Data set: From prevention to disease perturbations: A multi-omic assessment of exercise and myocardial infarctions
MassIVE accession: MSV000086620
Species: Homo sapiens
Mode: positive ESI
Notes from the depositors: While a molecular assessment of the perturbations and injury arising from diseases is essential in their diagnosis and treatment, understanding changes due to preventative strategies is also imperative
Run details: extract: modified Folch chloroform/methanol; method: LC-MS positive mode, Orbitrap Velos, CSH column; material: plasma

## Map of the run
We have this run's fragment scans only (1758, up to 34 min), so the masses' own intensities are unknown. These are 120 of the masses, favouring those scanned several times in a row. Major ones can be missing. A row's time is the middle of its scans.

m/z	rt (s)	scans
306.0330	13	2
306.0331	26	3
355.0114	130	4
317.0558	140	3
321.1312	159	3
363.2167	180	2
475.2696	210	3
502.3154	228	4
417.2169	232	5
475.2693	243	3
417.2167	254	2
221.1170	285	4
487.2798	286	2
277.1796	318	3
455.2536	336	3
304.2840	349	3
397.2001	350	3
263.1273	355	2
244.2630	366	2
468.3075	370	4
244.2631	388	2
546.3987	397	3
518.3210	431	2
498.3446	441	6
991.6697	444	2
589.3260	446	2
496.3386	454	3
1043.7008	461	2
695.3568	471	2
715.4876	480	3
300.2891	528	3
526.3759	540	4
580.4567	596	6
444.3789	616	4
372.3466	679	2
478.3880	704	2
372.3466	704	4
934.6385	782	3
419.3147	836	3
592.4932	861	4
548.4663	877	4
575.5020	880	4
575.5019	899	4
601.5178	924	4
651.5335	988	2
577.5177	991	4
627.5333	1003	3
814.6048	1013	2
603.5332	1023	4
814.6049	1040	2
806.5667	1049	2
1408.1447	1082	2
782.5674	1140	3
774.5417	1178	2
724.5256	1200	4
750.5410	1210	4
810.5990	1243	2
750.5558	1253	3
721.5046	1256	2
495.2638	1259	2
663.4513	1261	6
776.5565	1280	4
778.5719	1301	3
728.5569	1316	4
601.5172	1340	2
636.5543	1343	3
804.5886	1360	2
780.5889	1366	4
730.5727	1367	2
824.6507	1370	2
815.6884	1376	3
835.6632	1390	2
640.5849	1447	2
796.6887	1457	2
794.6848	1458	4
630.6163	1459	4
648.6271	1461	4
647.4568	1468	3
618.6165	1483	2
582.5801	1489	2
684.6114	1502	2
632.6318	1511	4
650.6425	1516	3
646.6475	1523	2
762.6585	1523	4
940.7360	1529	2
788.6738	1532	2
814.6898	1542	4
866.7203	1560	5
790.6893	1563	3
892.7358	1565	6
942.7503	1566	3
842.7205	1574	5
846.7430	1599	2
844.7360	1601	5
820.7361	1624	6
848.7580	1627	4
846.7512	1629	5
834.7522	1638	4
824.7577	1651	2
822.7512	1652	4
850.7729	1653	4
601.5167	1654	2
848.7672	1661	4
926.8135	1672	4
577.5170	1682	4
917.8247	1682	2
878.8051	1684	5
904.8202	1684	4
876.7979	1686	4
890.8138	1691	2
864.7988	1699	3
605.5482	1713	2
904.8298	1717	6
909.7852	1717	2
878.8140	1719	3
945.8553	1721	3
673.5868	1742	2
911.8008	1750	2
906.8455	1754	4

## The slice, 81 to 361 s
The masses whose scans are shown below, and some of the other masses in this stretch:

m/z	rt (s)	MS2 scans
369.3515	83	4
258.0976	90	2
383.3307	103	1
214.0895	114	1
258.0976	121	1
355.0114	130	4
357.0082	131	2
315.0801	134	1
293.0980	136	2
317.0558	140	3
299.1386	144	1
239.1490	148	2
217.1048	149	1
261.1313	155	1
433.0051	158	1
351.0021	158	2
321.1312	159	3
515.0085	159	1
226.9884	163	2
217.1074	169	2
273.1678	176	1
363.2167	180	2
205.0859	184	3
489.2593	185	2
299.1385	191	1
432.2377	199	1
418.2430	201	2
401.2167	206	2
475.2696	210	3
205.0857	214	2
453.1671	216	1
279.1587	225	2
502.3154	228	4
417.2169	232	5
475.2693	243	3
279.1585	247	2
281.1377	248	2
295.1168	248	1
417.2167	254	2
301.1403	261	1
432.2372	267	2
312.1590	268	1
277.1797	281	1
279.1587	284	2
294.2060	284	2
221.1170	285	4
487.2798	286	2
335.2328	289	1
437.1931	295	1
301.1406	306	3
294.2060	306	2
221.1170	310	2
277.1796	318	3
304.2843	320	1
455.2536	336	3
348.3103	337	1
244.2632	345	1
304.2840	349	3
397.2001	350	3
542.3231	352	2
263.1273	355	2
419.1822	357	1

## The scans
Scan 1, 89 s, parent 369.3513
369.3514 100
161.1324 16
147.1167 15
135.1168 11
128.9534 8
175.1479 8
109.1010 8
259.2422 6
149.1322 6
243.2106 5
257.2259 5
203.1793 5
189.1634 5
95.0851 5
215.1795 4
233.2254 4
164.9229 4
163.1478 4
The ion is C27H45+.
Peaks:
369.3514 C27H45+ (precursor)
259.2422 C19H31+
257.2259 C19H29+
243.2106 C18H27+
233.2254 C17H29+
215.1795 C16H23+
203.1793 C15H23+
189.1634 C14H21+
175.1479 C13H19+
163.1478 C12H19+
161.1324 C12H17+
149.1322 C11H17+
147.1167 C11H15+
135.1168 C10H15+
109.1010 C8H13+
95.0851 C7H11+

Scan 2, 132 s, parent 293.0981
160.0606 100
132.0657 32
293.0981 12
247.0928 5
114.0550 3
C10H16N2O8, seen as [M+H]+; assigned to EDTA, O=C(O)CN(CCN(CC(=O)O)CC(=O)O)CC(=O)O. Class: Carboxylic acids and derivatives.
Possible structures for C10H16N2O8 [M+H]+ (probability):
94% EDTA, O=C(O)CN(CCN(CC(=O)O)CC(=O)O)CC(=O)O
6% something else
Peaks:
293.0981 C10H17N2O8+ (precursor)
247.0928 C9H15N2O6+ loss of CH2O2
160.0606 C6H10NO4+ (piece *CCN(CC(=O)O)CC(=O)O)
132.0657 C5H10NO3+

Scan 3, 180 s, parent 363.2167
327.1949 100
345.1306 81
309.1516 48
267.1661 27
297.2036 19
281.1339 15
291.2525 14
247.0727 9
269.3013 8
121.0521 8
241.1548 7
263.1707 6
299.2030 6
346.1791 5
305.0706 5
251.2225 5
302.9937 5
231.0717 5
The ion is C21H31O5+. A better scan would help confirm this. Much of the strong signal is not assigned to this ion.

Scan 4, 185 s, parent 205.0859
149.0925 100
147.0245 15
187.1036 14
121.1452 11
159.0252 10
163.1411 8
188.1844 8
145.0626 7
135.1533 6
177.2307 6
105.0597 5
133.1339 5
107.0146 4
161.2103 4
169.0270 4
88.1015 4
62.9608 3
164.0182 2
Ion formula probably C12H13O3+. A better scan would help confirm this. Much of the strong signal is not assigned to this ion.

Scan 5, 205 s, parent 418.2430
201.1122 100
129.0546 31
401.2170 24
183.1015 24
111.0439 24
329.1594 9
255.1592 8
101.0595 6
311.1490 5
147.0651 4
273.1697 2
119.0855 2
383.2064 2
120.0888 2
Level 3: C20H32O8 | [M+NH4]+ | (AA-BD)2 cylic or isomer | O=C1CCCCC(=O)OCCCCOC(=O)CCCCC(=O)OCCCCO1.
Peaks:
401.2170 C20H33O8+ loss of NH3
255.1592 C14H23O4+
201.1122 C10H17O4+
183.1015 C10H15O3+
147.0651 C6H11O4+
129.0546 C6H9O3+
111.0439 C6H7O2+
101.0595 C5H9O2+

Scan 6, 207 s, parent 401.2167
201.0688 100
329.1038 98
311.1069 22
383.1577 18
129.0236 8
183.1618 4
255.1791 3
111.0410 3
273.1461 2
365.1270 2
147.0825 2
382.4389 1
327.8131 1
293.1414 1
The ion is C20H33O8+. A better scan would help confirm this. Much of the strong signal is not assigned to this ion.

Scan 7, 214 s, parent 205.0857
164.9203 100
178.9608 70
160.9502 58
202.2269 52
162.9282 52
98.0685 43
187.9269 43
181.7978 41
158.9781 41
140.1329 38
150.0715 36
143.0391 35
Reads as inorganic or metal-containing ion.

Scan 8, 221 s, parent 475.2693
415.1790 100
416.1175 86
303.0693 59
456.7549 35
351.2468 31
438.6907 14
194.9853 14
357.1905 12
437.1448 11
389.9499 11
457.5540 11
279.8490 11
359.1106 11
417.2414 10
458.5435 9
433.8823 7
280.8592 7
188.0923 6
Ion formula probably C28H35N4O3+. A better scan would help confirm this. Much of the strong signal is not assigned to this ion.

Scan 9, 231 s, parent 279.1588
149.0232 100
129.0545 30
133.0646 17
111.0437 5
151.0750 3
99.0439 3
Likely formula C16H22O4 ([M+H]+, ion C16H23O4+).
Possible structures for C16H22O4 [M+H]+ (probability):
50% Dibutyl phthalate, CCCCOC(=O)c1ccccc1C(=O)OCCCC
6% Diisobutyl phthalate, CC(C)COC(=O)c1ccccc1C(=O)OCC(C)C
44% something else
Peaks:
149.0232 C8H5O3+
133.0646 C9H9O+
129.0545 C6H9O3+
111.0437 C6H7O2+

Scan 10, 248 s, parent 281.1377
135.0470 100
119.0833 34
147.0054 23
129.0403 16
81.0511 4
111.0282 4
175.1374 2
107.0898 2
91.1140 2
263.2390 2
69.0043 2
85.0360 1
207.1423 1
The ion is C15H21O5+. A better scan would help confirm this. Much of the strong signal is not assigned to this ion.

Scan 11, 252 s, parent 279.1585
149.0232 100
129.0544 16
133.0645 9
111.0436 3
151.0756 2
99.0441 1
Likely formula C16H22O4 ([M+H]+, ion C16H23O4+). Class: Benzene and substituted derivatives.
Possible structures for C16H22O4 [M+H]+ (probability):
18% Diisobutyl phthalate, CC(C)COC(=O)c1ccccc1C(=O)OCC(C)C
6% Dibutyl phthalate, CCCCOC(=O)c1ccccc1C(=O)OCCCC
4% Octyl hydrogen phthalate, CCCCCCCCOC(=O)c1ccccc1C(=O)O
72% something else
Peaks:
149.0232 C8H5O3+
133.0645 C9H9O+
129.0544 C6H9O3+

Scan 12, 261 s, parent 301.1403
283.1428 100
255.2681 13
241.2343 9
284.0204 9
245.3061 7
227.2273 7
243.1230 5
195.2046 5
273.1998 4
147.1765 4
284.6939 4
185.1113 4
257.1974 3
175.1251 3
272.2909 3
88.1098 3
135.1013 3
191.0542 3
Ion formula probably C16H22NaO4+. A better scan would help confirm this.

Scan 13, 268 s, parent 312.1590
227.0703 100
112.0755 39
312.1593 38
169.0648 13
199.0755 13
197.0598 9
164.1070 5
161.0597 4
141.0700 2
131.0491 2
[M+H]+ of C19H21NO3, probably Piperettine, O=C(C=CC=CC=Cc1ccc2c(c1)OCO2)N1CCCCC1. Class: Benzodioxoles.
Possible structures for C19H21NO3 [M+H]+ (probability):
71% Piperettine, O=C(C=CC=CC=Cc1ccc2c(c1)OCO2)N1CCCCC1
29% something else
Peaks:
312.1593 C19H22NO3+ (precursor)
227.0703 C14H11O3+ (piece *C(=O)C=CC=CC=Cc1ccc2c(c1)OCO2)
199.0755 C13H11O2+ (piece *C=CC=CC=Cc1ccc2c(c1)OCO2)
197.0598 C13H9O2+
169.0648 C12H9O+
164.1070 C10H14NO+ (piece *C=CC=CC(=O)N1CCCCC1)
161.0597 C10H9O2+
112.0755 C6H10NO+ (piece *C(=O)N1CCCCC1)

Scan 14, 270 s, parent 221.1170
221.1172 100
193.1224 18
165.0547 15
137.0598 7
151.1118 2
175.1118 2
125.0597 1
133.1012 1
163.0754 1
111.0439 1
The ion is C13H17O3+.
Peaks:
221.1172 C13H17O3+ (precursor)
193.1224 C12H17O2+ loss of CO
175.1118 C12H15O+ loss of CH2O2
165.0547 C9H9O3+ loss of C4H8
151.1118 C10H15O+ loss of C3H2O2
137.0598 C8H9O2+ loss of C5H8O
133.1012 C10H13+ loss of C3H4O3
125.0597 C7H9O2+ loss of C6H8O

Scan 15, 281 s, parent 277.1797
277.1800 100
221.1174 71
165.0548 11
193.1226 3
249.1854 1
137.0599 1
Likely formula C17H24O3 ([M+H]+, ion C17H25O3+).
Peaks:
277.1800 C17H25O3+ (precursor)
221.1174 C13H17O3+ loss of C4H8
193.1226 C12H17O2+ loss of C5H8O
165.0548 C9H9O3+

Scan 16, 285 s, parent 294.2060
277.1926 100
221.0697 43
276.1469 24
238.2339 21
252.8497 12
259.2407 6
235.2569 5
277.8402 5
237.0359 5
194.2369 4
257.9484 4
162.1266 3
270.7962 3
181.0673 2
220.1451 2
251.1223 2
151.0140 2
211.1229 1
Elutes with scan 15, and the two masses fit one molecule, C17H24O3, as [M+H]+ there and [M+NH4]+ here. The ion is then C17H28NO3+.

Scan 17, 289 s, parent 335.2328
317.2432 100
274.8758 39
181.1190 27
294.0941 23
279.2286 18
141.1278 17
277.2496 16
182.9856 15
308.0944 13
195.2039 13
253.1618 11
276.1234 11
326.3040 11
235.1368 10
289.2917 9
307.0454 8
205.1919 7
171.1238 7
Ion formula probably C19H31N2O3+. A better scan would help confirm this. Much of the strong signal is not assigned to this ion.

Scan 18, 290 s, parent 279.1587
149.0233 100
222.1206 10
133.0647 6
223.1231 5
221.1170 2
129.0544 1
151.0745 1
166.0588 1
[M+H]+ of C16H22O4; probably Dibutyl phthalate, CCCCOC(=O)c1ccccc1C(=O)OCCCC or a near isomer. Class: Benzene and substituted derivatives.
Peaks:
149.0233 C8H5O3+
133.0647 C9H9O+

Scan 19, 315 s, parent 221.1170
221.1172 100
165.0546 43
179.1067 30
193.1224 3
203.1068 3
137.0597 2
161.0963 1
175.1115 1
The ion is C13H17O3+.
Peaks:
221.1172 C13H17O3+ (precursor)
203.1068 C13H15O2+ loss of H2O
193.1224 C12H17O2+ loss of CO
179.1067 C11H15O2+ loss of C2H2O
165.0546 C9H9O3+ loss of C4H8

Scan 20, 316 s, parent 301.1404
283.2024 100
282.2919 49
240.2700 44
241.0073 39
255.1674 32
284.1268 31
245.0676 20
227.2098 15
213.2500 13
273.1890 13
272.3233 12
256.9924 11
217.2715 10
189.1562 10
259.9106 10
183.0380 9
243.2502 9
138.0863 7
The ion is C16H22NaO4+. This ion alone may not settle the call.

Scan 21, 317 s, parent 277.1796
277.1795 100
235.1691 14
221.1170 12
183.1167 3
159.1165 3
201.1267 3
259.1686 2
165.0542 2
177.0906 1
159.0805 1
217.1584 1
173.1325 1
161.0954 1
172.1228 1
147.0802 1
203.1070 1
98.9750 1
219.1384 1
The ion is C17H25O3+.
Peaks:
277.1795 C17H25O3+ (precursor)
259.1686 C17H23O2+ loss of H2O
235.1691 C15H23O2+ loss of C2H2O
221.1170 C13H17O3+ loss of C4H8
219.1384 C14H19O2+ loss of C3H6O
217.1584 C15H21O+ loss of C2H4O2
203.1070 C13H15O2+ loss of C4H10O
201.1267 C14H17O+ loss of C3H8O2
183.1167 C14H15+
177.0906 C11H13O2+
173.1325 C13H17+
165.0542 C9H9O3+
161.0954 C11H13O+
159.1165 C12H15+
159.0805 C11H11O+
147.0802 C10H11O+

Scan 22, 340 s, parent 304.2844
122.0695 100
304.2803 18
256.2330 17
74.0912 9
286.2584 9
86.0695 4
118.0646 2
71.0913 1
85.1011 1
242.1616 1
Ion formula probably C17H38NO3+. A better scan would help confirm this. Much of the strong signal is not assigned to this ion.

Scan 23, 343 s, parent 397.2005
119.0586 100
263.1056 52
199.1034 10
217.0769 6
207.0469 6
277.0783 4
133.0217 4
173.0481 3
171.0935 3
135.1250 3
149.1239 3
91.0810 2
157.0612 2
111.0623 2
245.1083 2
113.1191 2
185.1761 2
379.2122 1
The ion is C24H29O5+. A better scan would help confirm this. Much of the strong signal is not assigned to this ion.

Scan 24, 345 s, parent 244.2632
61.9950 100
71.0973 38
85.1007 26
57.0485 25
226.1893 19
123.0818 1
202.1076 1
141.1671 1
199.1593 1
Ion formula probably C15H34NO+. Much of the strong signal is not assigned to this ion.

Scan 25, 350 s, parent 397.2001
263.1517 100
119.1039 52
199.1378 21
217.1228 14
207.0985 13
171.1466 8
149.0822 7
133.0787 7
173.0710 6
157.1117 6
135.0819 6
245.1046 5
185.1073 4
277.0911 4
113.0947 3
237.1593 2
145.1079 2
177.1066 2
The ion is C24H29O5+. A better scan would help confirm this. Much of the strong signal is not assigned to this ion.

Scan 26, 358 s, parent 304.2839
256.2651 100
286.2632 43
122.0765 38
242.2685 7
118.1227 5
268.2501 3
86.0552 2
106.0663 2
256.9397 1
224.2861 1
Ion formula probably C17H38NO3+. A better scan would help confirm this.

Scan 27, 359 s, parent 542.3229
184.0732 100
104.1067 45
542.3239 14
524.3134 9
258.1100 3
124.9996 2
Lipid: LPC 20:5 (C28H48NO7P, [M+H]+).
Peaks:
542.3239 C28H49NO7P+ (precursor)
524.3134 C28H47NO6P+ loss of H2O
184.0732 C5H15NO4P+
104.1067 C5H14NO+

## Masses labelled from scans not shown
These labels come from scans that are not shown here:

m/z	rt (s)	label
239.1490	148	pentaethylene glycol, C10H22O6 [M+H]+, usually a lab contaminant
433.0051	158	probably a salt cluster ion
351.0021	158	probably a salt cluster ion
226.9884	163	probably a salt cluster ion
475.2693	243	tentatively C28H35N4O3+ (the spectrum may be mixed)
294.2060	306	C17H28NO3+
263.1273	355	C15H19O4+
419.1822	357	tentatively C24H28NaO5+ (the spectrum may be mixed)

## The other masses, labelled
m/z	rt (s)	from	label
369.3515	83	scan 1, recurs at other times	C27H45+ (perhaps background, or a peak's tail)
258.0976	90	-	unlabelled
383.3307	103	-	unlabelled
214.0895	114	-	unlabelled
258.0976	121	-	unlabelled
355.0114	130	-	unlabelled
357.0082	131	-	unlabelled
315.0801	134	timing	probably [M+Na]+ of the molecule that gives 293.0980 (EDTA), usually a lab contaminant
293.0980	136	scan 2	EDTA, C10H16N2O8 [M+H]+, usually a lab contaminant
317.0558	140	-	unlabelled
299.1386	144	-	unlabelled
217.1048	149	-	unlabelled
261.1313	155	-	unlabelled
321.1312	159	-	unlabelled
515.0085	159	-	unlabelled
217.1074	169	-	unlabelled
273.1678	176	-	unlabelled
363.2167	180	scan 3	probably C21H31O5+ (the spectrum may be mixed)
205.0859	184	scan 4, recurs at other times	tentatively C12H13O3+ (the spectrum may be mixed) (perhaps background, or a peak's tail)
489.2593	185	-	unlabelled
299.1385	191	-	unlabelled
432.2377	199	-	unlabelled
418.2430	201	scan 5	tentatively (AA-BD)2 cylic or an isomer, C20H32O8 [M+NH4]+, usually a lab contaminant
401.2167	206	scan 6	probably C20H33O8+ (the spectrum may be mixed)
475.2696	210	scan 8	tentatively C28H35N4O3+ (the spectrum may be mixed)
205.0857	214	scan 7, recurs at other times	probably an inorganic or metal-containing ion (perhaps background, or a peak's tail)
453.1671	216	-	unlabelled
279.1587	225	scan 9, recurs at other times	probably C16H22O4 [M+H]+ (perhaps background, or a peak's tail)
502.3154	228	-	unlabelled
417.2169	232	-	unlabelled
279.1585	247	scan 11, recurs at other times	probably C16H22O4 [M+H]+ (perhaps background, or a peak's tail)
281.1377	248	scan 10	probably C15H21O5+ (the spectrum may be mixed)
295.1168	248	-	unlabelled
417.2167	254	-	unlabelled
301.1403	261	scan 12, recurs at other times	tentatively C16H22NaO4+ (perhaps background, or a peak's tail)
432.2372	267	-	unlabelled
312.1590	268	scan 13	likely Piperettine, C19H21NO3 [M+H]+
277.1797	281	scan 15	probably C17H24O3 [M+H]+
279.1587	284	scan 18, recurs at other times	likely Dibutyl phthalate or an isomer, C16H22O4 [M+H]+, usually a lab contaminant (perhaps background, or a peak's tail)
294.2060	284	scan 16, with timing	probably [M+NH4]+ of the molecule that gives 277.1797 (C17H24O3)
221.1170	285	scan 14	C13H17O3+
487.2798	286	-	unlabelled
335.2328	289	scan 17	tentatively C19H31N2O3+ (the spectrum may be mixed)
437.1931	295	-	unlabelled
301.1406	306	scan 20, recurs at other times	probably C16H22NaO4+ (perhaps background, or a peak's tail)
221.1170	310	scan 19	C13H17O3+
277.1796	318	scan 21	C17H25O3+
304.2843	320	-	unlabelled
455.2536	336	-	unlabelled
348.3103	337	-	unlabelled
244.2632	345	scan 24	tentatively C15H34NO+ (the spectrum may be mixed)
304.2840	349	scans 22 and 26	tentatively C17H38NO3+ (the spectrum may be mixed)
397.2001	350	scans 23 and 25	probably C24H29O5+ (the spectrum may be mixed)
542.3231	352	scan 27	LPC 20:5, C28H48NO7P [M+H]+

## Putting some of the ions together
- At 136 s, 2 masses probably come from one molecule, EDTA (C10H16N2O8), usually a lab contaminant: 293.0980 [M+H]+ and 315.0801 [M+Na]+.
- At 281 s, 2 masses probably come from one molecule, C17H24O3: 277.1797 [M+H]+ and 294.2060 [M+NH4]+.